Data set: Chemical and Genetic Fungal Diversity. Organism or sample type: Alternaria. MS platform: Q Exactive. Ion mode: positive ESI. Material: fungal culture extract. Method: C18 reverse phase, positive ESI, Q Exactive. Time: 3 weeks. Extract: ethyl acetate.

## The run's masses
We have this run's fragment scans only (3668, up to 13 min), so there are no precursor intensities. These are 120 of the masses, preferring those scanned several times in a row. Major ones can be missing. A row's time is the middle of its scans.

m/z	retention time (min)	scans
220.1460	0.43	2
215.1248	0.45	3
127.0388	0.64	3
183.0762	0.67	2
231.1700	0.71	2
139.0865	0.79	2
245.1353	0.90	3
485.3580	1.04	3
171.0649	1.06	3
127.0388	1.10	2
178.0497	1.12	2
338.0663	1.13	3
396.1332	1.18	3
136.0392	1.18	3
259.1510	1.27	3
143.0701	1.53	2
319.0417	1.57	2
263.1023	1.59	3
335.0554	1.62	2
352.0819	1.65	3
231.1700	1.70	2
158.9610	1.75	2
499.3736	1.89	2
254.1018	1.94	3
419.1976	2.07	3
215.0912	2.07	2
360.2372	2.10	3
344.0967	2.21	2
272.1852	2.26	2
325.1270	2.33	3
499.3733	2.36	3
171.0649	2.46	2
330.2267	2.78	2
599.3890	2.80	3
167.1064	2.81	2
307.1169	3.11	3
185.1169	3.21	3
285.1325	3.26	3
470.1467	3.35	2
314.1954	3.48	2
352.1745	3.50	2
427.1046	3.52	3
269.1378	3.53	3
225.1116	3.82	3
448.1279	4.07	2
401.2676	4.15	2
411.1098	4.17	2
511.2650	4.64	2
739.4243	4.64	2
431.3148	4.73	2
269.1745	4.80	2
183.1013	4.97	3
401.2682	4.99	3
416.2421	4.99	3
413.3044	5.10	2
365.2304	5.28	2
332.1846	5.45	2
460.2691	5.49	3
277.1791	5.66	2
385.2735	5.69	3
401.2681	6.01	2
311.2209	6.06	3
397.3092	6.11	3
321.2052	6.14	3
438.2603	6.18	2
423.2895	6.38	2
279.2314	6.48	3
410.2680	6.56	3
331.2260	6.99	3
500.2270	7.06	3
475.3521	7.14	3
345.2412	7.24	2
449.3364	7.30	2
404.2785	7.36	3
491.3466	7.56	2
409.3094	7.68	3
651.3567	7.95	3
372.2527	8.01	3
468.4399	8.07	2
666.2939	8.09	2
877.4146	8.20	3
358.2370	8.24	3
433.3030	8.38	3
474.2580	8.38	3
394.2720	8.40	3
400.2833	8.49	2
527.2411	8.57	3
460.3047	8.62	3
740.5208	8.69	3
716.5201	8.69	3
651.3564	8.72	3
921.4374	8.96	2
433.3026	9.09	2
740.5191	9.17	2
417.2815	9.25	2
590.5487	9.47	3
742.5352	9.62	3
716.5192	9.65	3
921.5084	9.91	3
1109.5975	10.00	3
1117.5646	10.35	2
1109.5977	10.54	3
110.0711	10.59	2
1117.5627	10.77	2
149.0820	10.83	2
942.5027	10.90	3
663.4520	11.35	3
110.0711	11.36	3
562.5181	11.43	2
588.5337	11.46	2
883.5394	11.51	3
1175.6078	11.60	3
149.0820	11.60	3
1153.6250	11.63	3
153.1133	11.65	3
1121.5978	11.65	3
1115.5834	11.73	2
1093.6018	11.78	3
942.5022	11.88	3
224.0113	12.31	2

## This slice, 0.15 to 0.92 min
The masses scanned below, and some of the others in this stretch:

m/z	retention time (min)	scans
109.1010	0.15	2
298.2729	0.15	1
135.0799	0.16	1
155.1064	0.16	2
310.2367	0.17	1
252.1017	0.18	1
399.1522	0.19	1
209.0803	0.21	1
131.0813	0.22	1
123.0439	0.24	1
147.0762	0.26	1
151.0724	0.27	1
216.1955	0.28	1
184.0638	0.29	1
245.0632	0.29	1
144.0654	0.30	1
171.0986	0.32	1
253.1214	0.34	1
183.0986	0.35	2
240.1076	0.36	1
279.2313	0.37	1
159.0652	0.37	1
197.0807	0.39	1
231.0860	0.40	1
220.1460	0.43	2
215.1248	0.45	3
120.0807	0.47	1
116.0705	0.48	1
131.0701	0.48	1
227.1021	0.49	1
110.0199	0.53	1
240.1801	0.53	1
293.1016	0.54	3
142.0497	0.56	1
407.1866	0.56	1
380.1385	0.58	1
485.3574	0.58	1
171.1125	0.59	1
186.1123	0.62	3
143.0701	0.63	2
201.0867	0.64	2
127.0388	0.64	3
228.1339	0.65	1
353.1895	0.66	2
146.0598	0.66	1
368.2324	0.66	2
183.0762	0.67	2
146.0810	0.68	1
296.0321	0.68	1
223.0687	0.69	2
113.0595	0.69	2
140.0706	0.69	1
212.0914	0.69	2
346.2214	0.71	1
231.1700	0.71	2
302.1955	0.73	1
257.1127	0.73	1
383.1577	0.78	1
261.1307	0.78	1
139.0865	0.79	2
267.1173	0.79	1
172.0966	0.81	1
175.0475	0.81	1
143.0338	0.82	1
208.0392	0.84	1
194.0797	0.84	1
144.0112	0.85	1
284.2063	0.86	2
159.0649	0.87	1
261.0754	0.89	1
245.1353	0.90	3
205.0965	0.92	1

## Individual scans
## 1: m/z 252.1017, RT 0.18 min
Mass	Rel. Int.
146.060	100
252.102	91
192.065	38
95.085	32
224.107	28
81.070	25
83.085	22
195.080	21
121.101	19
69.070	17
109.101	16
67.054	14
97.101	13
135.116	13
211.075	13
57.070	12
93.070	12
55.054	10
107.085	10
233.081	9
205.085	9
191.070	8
Losses from the precursor: CO to 224.107. Small ions: 109.101 C8H13+, 97.101 C7H13+, 95.085 C7H11+, 93.070 C7H9+, 83.085 C6H11+, 81.070 C6H9+, 69.070 C5H9+, 67.054 C5H7+, 57.070 C4H9+, 55.054 C4H7+. No formula scored well. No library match.

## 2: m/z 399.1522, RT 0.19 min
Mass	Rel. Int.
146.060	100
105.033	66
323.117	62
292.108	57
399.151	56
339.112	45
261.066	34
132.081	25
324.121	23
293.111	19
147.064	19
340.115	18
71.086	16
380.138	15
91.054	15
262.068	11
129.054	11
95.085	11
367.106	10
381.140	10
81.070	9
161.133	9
Small ions: 161.133 C12H17+, 132.081 C9H10N+, 129.054 C6H9O3+, 95.085 C7H11+, 91.054 C7H7+, 81.070 C6H9+, 71.086 C5H11+. No formula scored well. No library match.

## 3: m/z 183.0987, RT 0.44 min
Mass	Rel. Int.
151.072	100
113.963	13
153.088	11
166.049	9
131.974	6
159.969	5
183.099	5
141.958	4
The ion is C6H11N6O+. May be an in-source fragment.

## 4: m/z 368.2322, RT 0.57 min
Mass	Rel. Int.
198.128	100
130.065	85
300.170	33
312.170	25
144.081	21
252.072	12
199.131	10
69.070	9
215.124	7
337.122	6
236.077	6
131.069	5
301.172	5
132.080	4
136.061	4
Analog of Tryprostatin B (CC(C)=CCc1[nH]c2ccccc2c1CC1NC(=O)C2CCCN2C1=O); mass difference +16.0313, +CH4. That gives C22H29N3O2 ([M+H]+). Treat the relationship as a lead only.
Annotated peaks: m/z 312.170 C18H22N3O2+ (C4H8 lost); m/z 300.170 C17H22N3O2+ (C5H8 lost); m/z 198.128 C14H16N+ (C8H14N2O2 lost); m/z 130.065 C9H8N+; m/z 69.070 C5H9+

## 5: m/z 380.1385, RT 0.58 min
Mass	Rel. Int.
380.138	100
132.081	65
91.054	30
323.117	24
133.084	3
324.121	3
[M+H]+, C24H17N3O2, c12ccccc1-n1c(nc3ccccc3c1=O)C(=Cc1ccccc1)N(C)C2=O, Benzomalvin B [level 2].
Annotated peaks: m/z 380.138 precursor; m/z 323.117 C22H15N2O+ (C2H3NO lost); m/z 132.081 C9H10N+; m/z 91.054 C7H7+ benzyl/tropylium

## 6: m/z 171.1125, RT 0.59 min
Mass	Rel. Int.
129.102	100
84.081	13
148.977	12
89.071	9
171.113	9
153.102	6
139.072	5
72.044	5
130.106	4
The ion is C8H15N2O2+.
Annotated peaks: m/z 171.113 precursor; m/z 153.102 C8H13N2O+ (H2O lost); m/z 129.102 C6H13N2O+ (C2H2O lost); m/z 89.071 C3H9N2O+ (C5H6O lost); m/z 84.081 C5H10N+ (C3H5NO2 lost); m/z 72.044 C3H6NO+ (C5H9NO lost)

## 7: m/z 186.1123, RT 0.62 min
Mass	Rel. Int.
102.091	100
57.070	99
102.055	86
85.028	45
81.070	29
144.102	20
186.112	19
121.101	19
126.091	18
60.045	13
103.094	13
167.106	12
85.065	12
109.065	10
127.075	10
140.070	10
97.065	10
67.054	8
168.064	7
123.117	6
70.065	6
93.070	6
The ion is C9H16NO3+.
Annotated peaks: m/z 186.112 precursor; m/z 144.102 C7H14NO2+ (C2H2O lost); m/z 140.070 C7H10NO2+ (C2H6O lost); m/z 127.075 C7H11O2+ (C2H5NO lost); m/z 126.091 C7H12NO+ (C2H4O2 lost); m/z 109.065 C7H9O+ (C2H7NO2 lost); m/z 102.091 C5H12NO+ (C4H4O2 lost); m/z 102.055 C4H8NO2+ (C5H8O lost); m/z 97.065 C6H9O+ (C3H7NO2 lost); m/z 93.070 C7H9+ (C2H7NO3 lost); m/z 85.065 C5H9O+ (C4H7NO2 lost); m/z 85.028 C4H5O2+ (C5H11NO lost); m/z 81.070 C6H9+ (C3H7NO3 lost); m/z 70.065 C4H8N+ (C5H8O3 lost); m/z 67.054 C5H7+ (C4H9NO3 lost); m/z 60.045 C2H6NO+ (C7H10O2 lost); m/z 57.070 C4H9+ (C5H7NO3 lost)

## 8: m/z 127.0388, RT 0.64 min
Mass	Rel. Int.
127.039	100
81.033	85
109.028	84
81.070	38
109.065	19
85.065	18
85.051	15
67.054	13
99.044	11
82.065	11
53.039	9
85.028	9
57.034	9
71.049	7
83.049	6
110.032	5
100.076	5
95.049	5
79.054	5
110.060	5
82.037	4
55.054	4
The ion is C6H7O3+.
Annotated peaks: m/z 127.039 precursor; m/z 109.028 C6H5O2+ (H2O lost); m/z 99.044 C5H7O2+ (CO lost); m/z 85.028 C4H5O2+ (C2H2O lost); m/z 83.049 C5H7O+ (CO2 lost); m/z 81.033 C5H5O+ (CH2O2 lost); m/z 71.049 C4H7O+ (C2O2 lost); m/z 57.034 C3H5O+ (C3H2O2 lost); m/z 55.054 C4H7+ (C2O3 lost); m/z 53.039 C4H5+ (C2H2O3 lost)

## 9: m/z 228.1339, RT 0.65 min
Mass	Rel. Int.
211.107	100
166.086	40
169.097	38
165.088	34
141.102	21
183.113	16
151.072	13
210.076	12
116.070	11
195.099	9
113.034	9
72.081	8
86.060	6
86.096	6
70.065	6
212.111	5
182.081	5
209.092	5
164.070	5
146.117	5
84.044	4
C10H18N3O3+; most likely C10H17N3O3 as [M+H]+. No structure assigned.
Annotated peaks: m/z 211.107 C10H15N2O3+ (NH3 lost); m/z 183.113 C9H15N2O2+ (CH3NO lost); m/z 182.081 C9H12NO3+ (CH6N2 lost); m/z 169.097 C8H13N2O2+ (C2H5NO lost); m/z 166.086 C9H12NO2+ (CH6N2O lost); m/z 164.070 C9H10NO2+; m/z 146.117 C7H16NO2+ (C3H2N2O lost); m/z 141.102 C7H13N2O+ (C3H5NO2 lost); m/z 116.070 C5H10NO2+ (C5H8N2O lost); m/z 113.034 C4H5N2O2+ (C6H13NO lost); m/z 86.096 C5H12N+ (C5H6N2O3 lost); m/z 86.060 C4H8NO+ (C6H10N2O2 lost); m/z 84.044 C4H6NO+ (C6H12N2O2 lost); m/z 72.081 C4H10N+ (C6H8N2O3 lost); m/z 70.065 C4H8N+ (C6H10N2O3 lost)

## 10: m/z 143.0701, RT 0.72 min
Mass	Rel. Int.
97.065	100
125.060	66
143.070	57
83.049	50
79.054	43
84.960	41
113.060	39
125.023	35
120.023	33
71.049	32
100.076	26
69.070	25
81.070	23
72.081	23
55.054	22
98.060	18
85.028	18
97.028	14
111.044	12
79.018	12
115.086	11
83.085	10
The ion is C7H11O3+.
Annotated peaks: m/z 143.070 precursor; m/z 125.060 C7H9O2+ (H2O lost); m/z 113.060 C6H9O2+ (CH2O lost); m/z 111.044 C6H7O2+ (CH4O lost); m/z 97.065 C6H9O+ (CH2O2 lost); m/z 97.028 C5H5O2+ (C2H6O lost); m/z 85.028 C4H5O2+ (C3H6O lost); m/z 83.049 C5H7O+ (C2H4O2 lost); m/z 81.070 C6H9+ (CH2O3 lost); m/z 79.054 C6H7+ (CH2O2 + H2O lost); m/z 79.018 C5H3O+; m/z 71.049 C4H7O+ (C3H4O2 lost); m/z 69.070 C5H9+ (C2H2O3 lost); m/z 55.054 C4H7+ (C3H4O3 lost)

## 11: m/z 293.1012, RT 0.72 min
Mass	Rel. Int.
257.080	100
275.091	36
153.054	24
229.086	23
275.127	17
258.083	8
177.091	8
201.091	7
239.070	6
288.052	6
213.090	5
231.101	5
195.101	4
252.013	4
Tentative: Altenuene (C15H16O6, [M+H]+), COc1cc(O)c2c(c1)C1=CC(O)C(O)CC1(C)OC2=O, or a close isomer. (Benzopyrans).
Annotated peaks: m/z 275.091 C15H15O5+ (H2O lost); m/z 257.080 C15H13O4+ (2 H2O lost); m/z 239.070 C15H11O3+ (3 H2O lost); m/z 231.101 C14H15O3+ (CH2O3 lost); m/z 229.086 C14H13O3+ (CH2O2 + H2O lost); m/z 213.090 C14H13O2+ (CH4O4 lost)

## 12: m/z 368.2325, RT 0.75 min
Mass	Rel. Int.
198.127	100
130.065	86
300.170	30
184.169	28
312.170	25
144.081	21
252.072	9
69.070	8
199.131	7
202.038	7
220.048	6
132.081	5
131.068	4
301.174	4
C22H30N3O2+; most likely C22H29N3O2 as [M+H]+. No structure assigned.
Annotated peaks: m/z 312.170 C18H22N3O2+ (C4H8 lost); m/z 300.170 C17H22N3O2+ (C5H8 lost); m/z 198.127 C14H16N+ (C8H14N2O2 lost); m/z 184.169 C11H22NO+ (C11H8N2O lost); m/z 144.081 C10H10N+; m/z 132.081 C9H10N+; m/z 130.065 C9H8N+; m/z 69.070 C5H9+
Possible structures for C22H29N3O2 [M+H]+ (probability): CC(C)=CCC12CC3C(=O)NC(CC(C)C)C(=O)N3C1Nc1ccccc12: 11%; Brevicompanine B, C=CC(C)(C)C12CC3C(=O)NC(CC(C)C)C(=O)N3C1Nc1ccccc12: 7%; CC(C)=CCn1cc(CC2NC(=O)C(CC(C)C)NC2=O)c2ccccc21 (in silico): 5%; CC(C)=CCc1[nH]c2ccccc2c1CC1NC(=O)C(CC(C)C)NC1=O: 5%; something else: 72%

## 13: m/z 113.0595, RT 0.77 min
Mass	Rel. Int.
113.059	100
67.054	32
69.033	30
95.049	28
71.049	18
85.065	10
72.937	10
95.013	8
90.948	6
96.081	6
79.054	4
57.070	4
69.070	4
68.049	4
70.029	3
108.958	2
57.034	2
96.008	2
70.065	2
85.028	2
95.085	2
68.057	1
The ion is C6H9O2+.
Annotated peaks: m/z 113.059 precursor; m/z 95.049 C6H7O+ (H2O lost); m/z 85.065 C5H9O+ (CO lost); m/z 85.028 C4H5O2+ (C2H4 lost); m/z 71.049 C4H7O+ (C2H2O lost); m/z 69.070 C5H9+ (CO2 lost); m/z 69.033 C4H5O+ (C2H4O lost); m/z 67.054 C5H7+ (CH2O2 lost); m/z 57.070 C4H9+ (C2O2 lost); m/z 57.034 C3H5O+ (C3H4O lost)

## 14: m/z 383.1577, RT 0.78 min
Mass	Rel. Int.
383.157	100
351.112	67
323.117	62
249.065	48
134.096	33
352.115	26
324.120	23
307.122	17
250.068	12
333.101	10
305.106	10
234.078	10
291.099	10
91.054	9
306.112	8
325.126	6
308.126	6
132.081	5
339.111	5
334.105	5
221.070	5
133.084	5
Small ions: 134.096 C9H12N+, 132.081 C9H10N+, 91.054 C7H7+. No formula scored well. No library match.

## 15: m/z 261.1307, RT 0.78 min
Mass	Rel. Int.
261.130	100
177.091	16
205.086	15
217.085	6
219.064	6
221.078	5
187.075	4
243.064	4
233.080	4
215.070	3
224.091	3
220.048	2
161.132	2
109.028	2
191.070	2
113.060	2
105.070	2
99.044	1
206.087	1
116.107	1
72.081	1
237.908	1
Ion formula probably C10H22NaO6+. This ion alone may not settle the call.

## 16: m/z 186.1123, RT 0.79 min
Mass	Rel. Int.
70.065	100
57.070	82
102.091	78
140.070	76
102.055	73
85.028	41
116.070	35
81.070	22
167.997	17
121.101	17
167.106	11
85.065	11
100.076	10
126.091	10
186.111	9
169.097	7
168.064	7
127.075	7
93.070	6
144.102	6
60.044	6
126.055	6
C9H16NO3+; most likely C9H15NO3 as [M+H]+. No structure assigned.
Annotated peaks: m/z 186.111 precursor; m/z 144.102 C7H14NO2+ (C2H2O lost); m/z 140.070 C7H10NO2+ (C2H6O lost); m/z 127.075 C7H11O2+ (C2H5NO lost); m/z 126.091 C7H12NO+ (C2H4O2 lost); m/z 126.055 C6H8NO2+ (C3H8O lost); m/z 116.070 C5H10NO2+ (C4H6O lost); m/z 102.091 C5H12NO+ (C4H4O2 lost); m/z 102.055 C4H8NO2+ (C5H8O lost); m/z 100.076 C5H10NO+ (C4H6O2 lost); m/z 93.070 C7H9+ (C2H7NO3 lost); m/z 85.065 C5H9O+ (C4H7NO2 lost); m/z 85.028 C4H5O2+ (C5H11NO lost); m/z 81.070 C6H9+ (C3H7NO3 lost); m/z 70.065 C4H8N+ (C5H8O3 lost); m/z 60.044 C2H6NO+ (C7H10O2 lost); m/z 57.070 C4H9+ (C5H7NO3 lost)

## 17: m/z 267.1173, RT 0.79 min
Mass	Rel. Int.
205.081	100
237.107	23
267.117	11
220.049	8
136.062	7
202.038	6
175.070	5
C8H16N6NaO3+; most likely C8H16N6O3 as [M+Na]+. No structure assigned.
Annotated peaks: m/z 267.117 precursor; m/z 237.107 C7H14N6NaO2+ (CH2O lost); m/z 205.081 C6H10N6NaO+ (C2H6O2 lost); m/z 136.062 C5H6N5+
Possible structures for C8H16N6O3 [M+Na]+ (probability): COCN(COC)c1nc(N)nc(NCO)n1: 47%; COCNc1nc(NCO)nc(NCOC)n1: 10%; COCNc1nc(N)nc(N(CO)COC)n1: 5%; something else: 38%

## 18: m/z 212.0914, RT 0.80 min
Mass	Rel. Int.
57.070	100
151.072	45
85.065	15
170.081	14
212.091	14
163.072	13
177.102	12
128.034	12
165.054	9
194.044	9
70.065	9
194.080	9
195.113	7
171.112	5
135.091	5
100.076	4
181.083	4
The ion is C10H14NO4+.
Annotated peaks: m/z 212.091 precursor; m/z 194.080 C10H12NO3+ (H2O lost); m/z 170.081 C8H12NO3+ (C2H2O lost); m/z 165.054 C9H9O3+ (CH5NO lost); m/z 128.034 C5H6NO3+ (C5H8O lost); m/z 100.076 C5H10NO+ (C5H4O3 lost); m/z 85.065 C5H9O+ (C5H5NO3 lost); m/z 70.065 C4H8N+ (C6H6O4 lost); m/z 57.070 C4H9+ (C6H5NO4 lost)

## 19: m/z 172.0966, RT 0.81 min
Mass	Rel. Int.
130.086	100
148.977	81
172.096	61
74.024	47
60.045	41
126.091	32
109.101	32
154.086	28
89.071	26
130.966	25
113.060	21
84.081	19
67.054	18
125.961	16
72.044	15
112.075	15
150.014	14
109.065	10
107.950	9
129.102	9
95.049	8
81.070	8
Ion formula probably C8H14NO3+.
Annotated peaks: m/z 172.096 precursor; m/z 154.086 C8H12NO2+ (H2O lost); m/z 130.086 C6H12NO2+ (C2H2O lost); m/z 126.091 C7H12NO+ (CH2O2 lost); m/z 113.060 C6H9O2+ (C2H5NO lost); m/z 112.075 C6H10NO+ (C2H4O2 lost); m/z 109.065 C7H9O+ (CH5NO2 lost); m/z 95.049 C6H7O+ (C2H7NO2 lost); m/z 84.081 C5H10N+ (C3H4O3 lost); m/z 81.070 C6H9+ (C2H5NO3 lost); m/z 74.024 C2H4NO2+ (C6H10O lost); m/z 72.044 C3H6NO+ (C5H8O2 lost); m/z 67.054 C5H7+ (C3H7NO3 lost); m/z 60.045 C2H6NO+ (C6H8O2 lost)

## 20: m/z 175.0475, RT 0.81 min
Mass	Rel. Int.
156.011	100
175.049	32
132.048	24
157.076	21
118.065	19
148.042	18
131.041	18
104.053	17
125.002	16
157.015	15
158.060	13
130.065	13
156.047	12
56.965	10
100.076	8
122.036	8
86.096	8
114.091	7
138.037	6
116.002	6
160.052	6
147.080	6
No formula scored well. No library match.

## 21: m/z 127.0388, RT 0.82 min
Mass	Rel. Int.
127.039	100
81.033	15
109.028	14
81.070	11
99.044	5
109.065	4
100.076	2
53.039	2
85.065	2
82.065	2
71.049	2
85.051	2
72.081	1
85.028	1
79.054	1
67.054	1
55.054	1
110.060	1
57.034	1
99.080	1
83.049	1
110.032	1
The ion is C6H7O3+.
Annotated peaks: m/z 127.039 precursor; m/z 109.028 C6H5O2+ (H2O lost); m/z 99.044 C5H7O2+ (CO lost); m/z 85.028 C4H5O2+ (C2H2O lost); m/z 83.049 C5H7O+ (CO2 lost); m/z 81.033 C5H5O+ (CH2O2 lost); m/z 71.049 C4H7O+ (C2O2 lost); m/z 57.034 C3H5O+ (C3H2O2 lost); m/z 55.054 C4H7+ (C2O3 lost); m/z 53.039 C4H5+ (C2H2O3 lost)

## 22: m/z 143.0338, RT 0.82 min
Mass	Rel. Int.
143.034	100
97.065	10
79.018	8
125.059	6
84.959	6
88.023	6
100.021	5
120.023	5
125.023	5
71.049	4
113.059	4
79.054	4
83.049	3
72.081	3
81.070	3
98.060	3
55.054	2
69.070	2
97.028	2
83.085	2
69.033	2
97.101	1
Losses from the precursor: H2O to 125.023, CH2O2 to 97.028, CH2O2 + H2O to 79.018, C2H2O3 to 69.033. Small ions: 125.023 C6H5O3+, 97.028 C5H5O2+, 83.049 C5H7O+, 79.018 C5H3O+, 71.049 C4H7O+, 69.033 C4H5O+, 55.054 C4H7+. No formula scored well. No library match.

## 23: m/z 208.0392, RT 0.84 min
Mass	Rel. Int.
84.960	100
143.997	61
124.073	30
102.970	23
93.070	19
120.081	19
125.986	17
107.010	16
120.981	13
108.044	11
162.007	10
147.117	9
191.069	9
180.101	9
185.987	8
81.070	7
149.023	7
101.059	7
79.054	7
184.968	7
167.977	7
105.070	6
Ion formula probably C8H11NNaO2S+. This ion alone may not settle the call.
Annotated peaks: m/z 120.081 C8H10N+ (HNaO2S lost); m/z 108.044 C6H6NO+ (C2H5NaOS lost); m/z 107.010 C4H4NaO2+ (C4H7NS lost); m/z 105.070 C8H9+ (H2NNaO2S lost); m/z 101.059 C5H9O2+ (C3H2NNaS lost); m/z 93.070 C7H9+ (CH2NNaO2S lost); m/z 81.070 C6H9+ (C2H2NNaO2S lost); m/z 79.054 C6H7+ (C2H4NNaO2S lost)

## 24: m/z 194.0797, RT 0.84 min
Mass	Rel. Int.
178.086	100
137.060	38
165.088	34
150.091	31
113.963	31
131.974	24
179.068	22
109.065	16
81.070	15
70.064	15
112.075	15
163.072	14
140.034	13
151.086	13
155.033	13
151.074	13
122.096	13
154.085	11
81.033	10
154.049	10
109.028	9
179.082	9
Losses from the precursor: HNCO to 151.074, CO2 to 150.091. Small ions: 154.049 C7H8NO3+, 150.091 C9H12NO+, 140.034 C6H6NO3+, 137.060 C8H9O2+, 122.096 C8H12N+, 112.075 C6H10NO+, 109.065 C7H9O+, 109.028 C6H5O2+, 81.070 C6H9+, 81.033 C5H5O+. No formula scored well. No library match.

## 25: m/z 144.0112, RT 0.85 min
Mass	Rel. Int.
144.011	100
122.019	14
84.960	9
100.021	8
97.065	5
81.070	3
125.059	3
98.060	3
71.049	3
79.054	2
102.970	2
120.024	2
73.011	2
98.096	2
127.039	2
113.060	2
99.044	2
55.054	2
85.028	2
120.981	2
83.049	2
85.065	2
Losses from the precursor: CO2 to 100.021. Small ions: 85.028 C4H5O2+. No formula scored well. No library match.

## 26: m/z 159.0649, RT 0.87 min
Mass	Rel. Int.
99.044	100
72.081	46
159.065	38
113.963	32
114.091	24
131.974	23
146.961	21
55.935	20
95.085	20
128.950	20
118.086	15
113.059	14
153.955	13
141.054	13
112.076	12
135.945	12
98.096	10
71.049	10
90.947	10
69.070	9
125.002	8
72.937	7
C7H11O4+; most likely C7H10O4 as [M+H]+. No structure assigned.

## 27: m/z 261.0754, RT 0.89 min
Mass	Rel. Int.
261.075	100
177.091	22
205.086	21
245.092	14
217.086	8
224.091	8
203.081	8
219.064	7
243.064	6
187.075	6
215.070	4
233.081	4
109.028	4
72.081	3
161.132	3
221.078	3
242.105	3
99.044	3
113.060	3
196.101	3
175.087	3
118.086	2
The ion is C14H13O5+. A better scan would help confirm this.
Annotated peaks: m/z 261.075 precursor; m/z 243.064 C14H11O4+ (H2O lost); m/z 233.081 C13H13O4+ (CO lost); m/z 219.064 C12H11O4+ (C2H2O lost); m/z 217.086 C13H13O3+ (CO2 lost); m/z 215.070 C13H11O3+ (CH2O2 lost); m/z 205.086 C12H13O3+ (C2O2 lost); m/z 187.075 C12H11O2+ (C2H2O3 lost); m/z 177.091 C11H13O2+ (C3O3 lost); m/z 113.060 C6H9O2+ (C8H4O3 lost); m/z 109.028 C6H5O2+ (C8H8O3 lost); m/z 99.044 C5H7O2+ (C9H6O3 lost)

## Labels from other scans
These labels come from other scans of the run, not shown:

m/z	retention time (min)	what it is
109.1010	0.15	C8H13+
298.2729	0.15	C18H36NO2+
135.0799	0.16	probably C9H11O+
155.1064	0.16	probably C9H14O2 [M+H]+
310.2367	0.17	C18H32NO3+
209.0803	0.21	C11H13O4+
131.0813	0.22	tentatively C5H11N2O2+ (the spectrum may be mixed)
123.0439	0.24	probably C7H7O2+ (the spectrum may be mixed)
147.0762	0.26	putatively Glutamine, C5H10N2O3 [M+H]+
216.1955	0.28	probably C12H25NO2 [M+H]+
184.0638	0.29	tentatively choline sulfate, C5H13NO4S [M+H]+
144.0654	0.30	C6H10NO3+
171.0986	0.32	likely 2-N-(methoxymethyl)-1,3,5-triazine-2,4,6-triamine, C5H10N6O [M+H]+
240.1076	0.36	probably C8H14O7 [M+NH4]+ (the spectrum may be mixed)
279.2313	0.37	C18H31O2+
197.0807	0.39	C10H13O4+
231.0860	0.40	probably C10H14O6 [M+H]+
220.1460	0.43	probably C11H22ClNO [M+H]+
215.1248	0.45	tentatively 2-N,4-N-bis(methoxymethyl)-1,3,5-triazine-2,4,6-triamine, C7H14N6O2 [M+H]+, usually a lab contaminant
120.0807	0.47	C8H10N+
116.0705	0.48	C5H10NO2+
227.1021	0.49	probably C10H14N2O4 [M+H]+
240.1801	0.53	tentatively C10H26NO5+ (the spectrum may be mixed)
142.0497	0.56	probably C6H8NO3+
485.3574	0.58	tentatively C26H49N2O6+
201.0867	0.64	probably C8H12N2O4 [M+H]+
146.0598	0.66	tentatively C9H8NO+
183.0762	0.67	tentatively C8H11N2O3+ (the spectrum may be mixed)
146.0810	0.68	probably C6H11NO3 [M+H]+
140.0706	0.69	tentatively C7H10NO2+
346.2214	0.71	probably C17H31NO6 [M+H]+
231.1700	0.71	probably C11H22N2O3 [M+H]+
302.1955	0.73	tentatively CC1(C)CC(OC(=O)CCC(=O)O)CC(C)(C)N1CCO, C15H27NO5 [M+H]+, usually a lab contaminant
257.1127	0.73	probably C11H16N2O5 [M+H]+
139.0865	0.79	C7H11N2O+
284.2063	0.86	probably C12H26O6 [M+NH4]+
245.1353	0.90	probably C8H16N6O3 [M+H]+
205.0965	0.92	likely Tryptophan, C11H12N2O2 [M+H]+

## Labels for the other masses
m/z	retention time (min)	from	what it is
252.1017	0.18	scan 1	unknown
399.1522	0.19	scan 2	unknown
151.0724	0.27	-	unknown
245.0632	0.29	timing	probably [M+Na]+ of the molecule that gives 240.1076 (C8H14O7)
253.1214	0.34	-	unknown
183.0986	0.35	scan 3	probably C6H11N6O+
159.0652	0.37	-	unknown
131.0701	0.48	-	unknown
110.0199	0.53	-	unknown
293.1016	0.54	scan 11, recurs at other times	tentatively Altenuene or an isomer, C15H16O6 [M+H]+ (perhaps background, or a peak's tail)
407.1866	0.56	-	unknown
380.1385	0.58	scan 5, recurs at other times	putatively Benzomalvin B, C24H17N3O2 [M+H]+ (perhaps background, or a peak's tail)
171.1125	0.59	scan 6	C8H15N2O2+
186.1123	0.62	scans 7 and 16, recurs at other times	probably C9H15NO3 [M+H]+ (perhaps background, or a peak's tail)
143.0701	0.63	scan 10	C7H11O3+
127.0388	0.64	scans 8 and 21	C6H7O3+
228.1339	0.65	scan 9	probably C10H17N3O3 [M+H]+
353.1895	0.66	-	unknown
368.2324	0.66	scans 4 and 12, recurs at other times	probably C22H29N3O2 [M+H]+ (perhaps background, or a peak's tail)
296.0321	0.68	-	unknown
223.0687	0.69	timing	probably [M+Na]+ of the molecule that gives 201.0867 (C8H12N2O4)
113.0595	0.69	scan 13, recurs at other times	C6H9O2+ (perhaps background, or a peak's tail)
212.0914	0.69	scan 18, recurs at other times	C10H14NO4+ (perhaps background, or a peak's tail)
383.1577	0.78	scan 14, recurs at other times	unknown (perhaps background, or a peak's tail)
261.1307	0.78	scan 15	tentatively C10H22NaO6+
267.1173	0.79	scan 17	probably C8H16N6O3 [M+Na]+
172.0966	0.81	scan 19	tentatively C8H14NO3+
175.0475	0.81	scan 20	unknown
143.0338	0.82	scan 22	unknown
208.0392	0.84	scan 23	tentatively C8H11NNaO2S+
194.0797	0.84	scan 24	unknown
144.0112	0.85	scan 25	unknown
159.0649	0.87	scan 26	probably C7H10O4 [M+H]+
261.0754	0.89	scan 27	probably C14H13O5+

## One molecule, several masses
- At 0.36 min, 2 masses probably come from one molecule, C8H14O7: 240.1076 [M+NH4]+ and 245.0632 [M+Na]+.
- At 0.64 min, 2 masses probably come from one molecule, C8H12N2O4: 201.0867 [M+H]+ and 223.0687 [M+Na]+.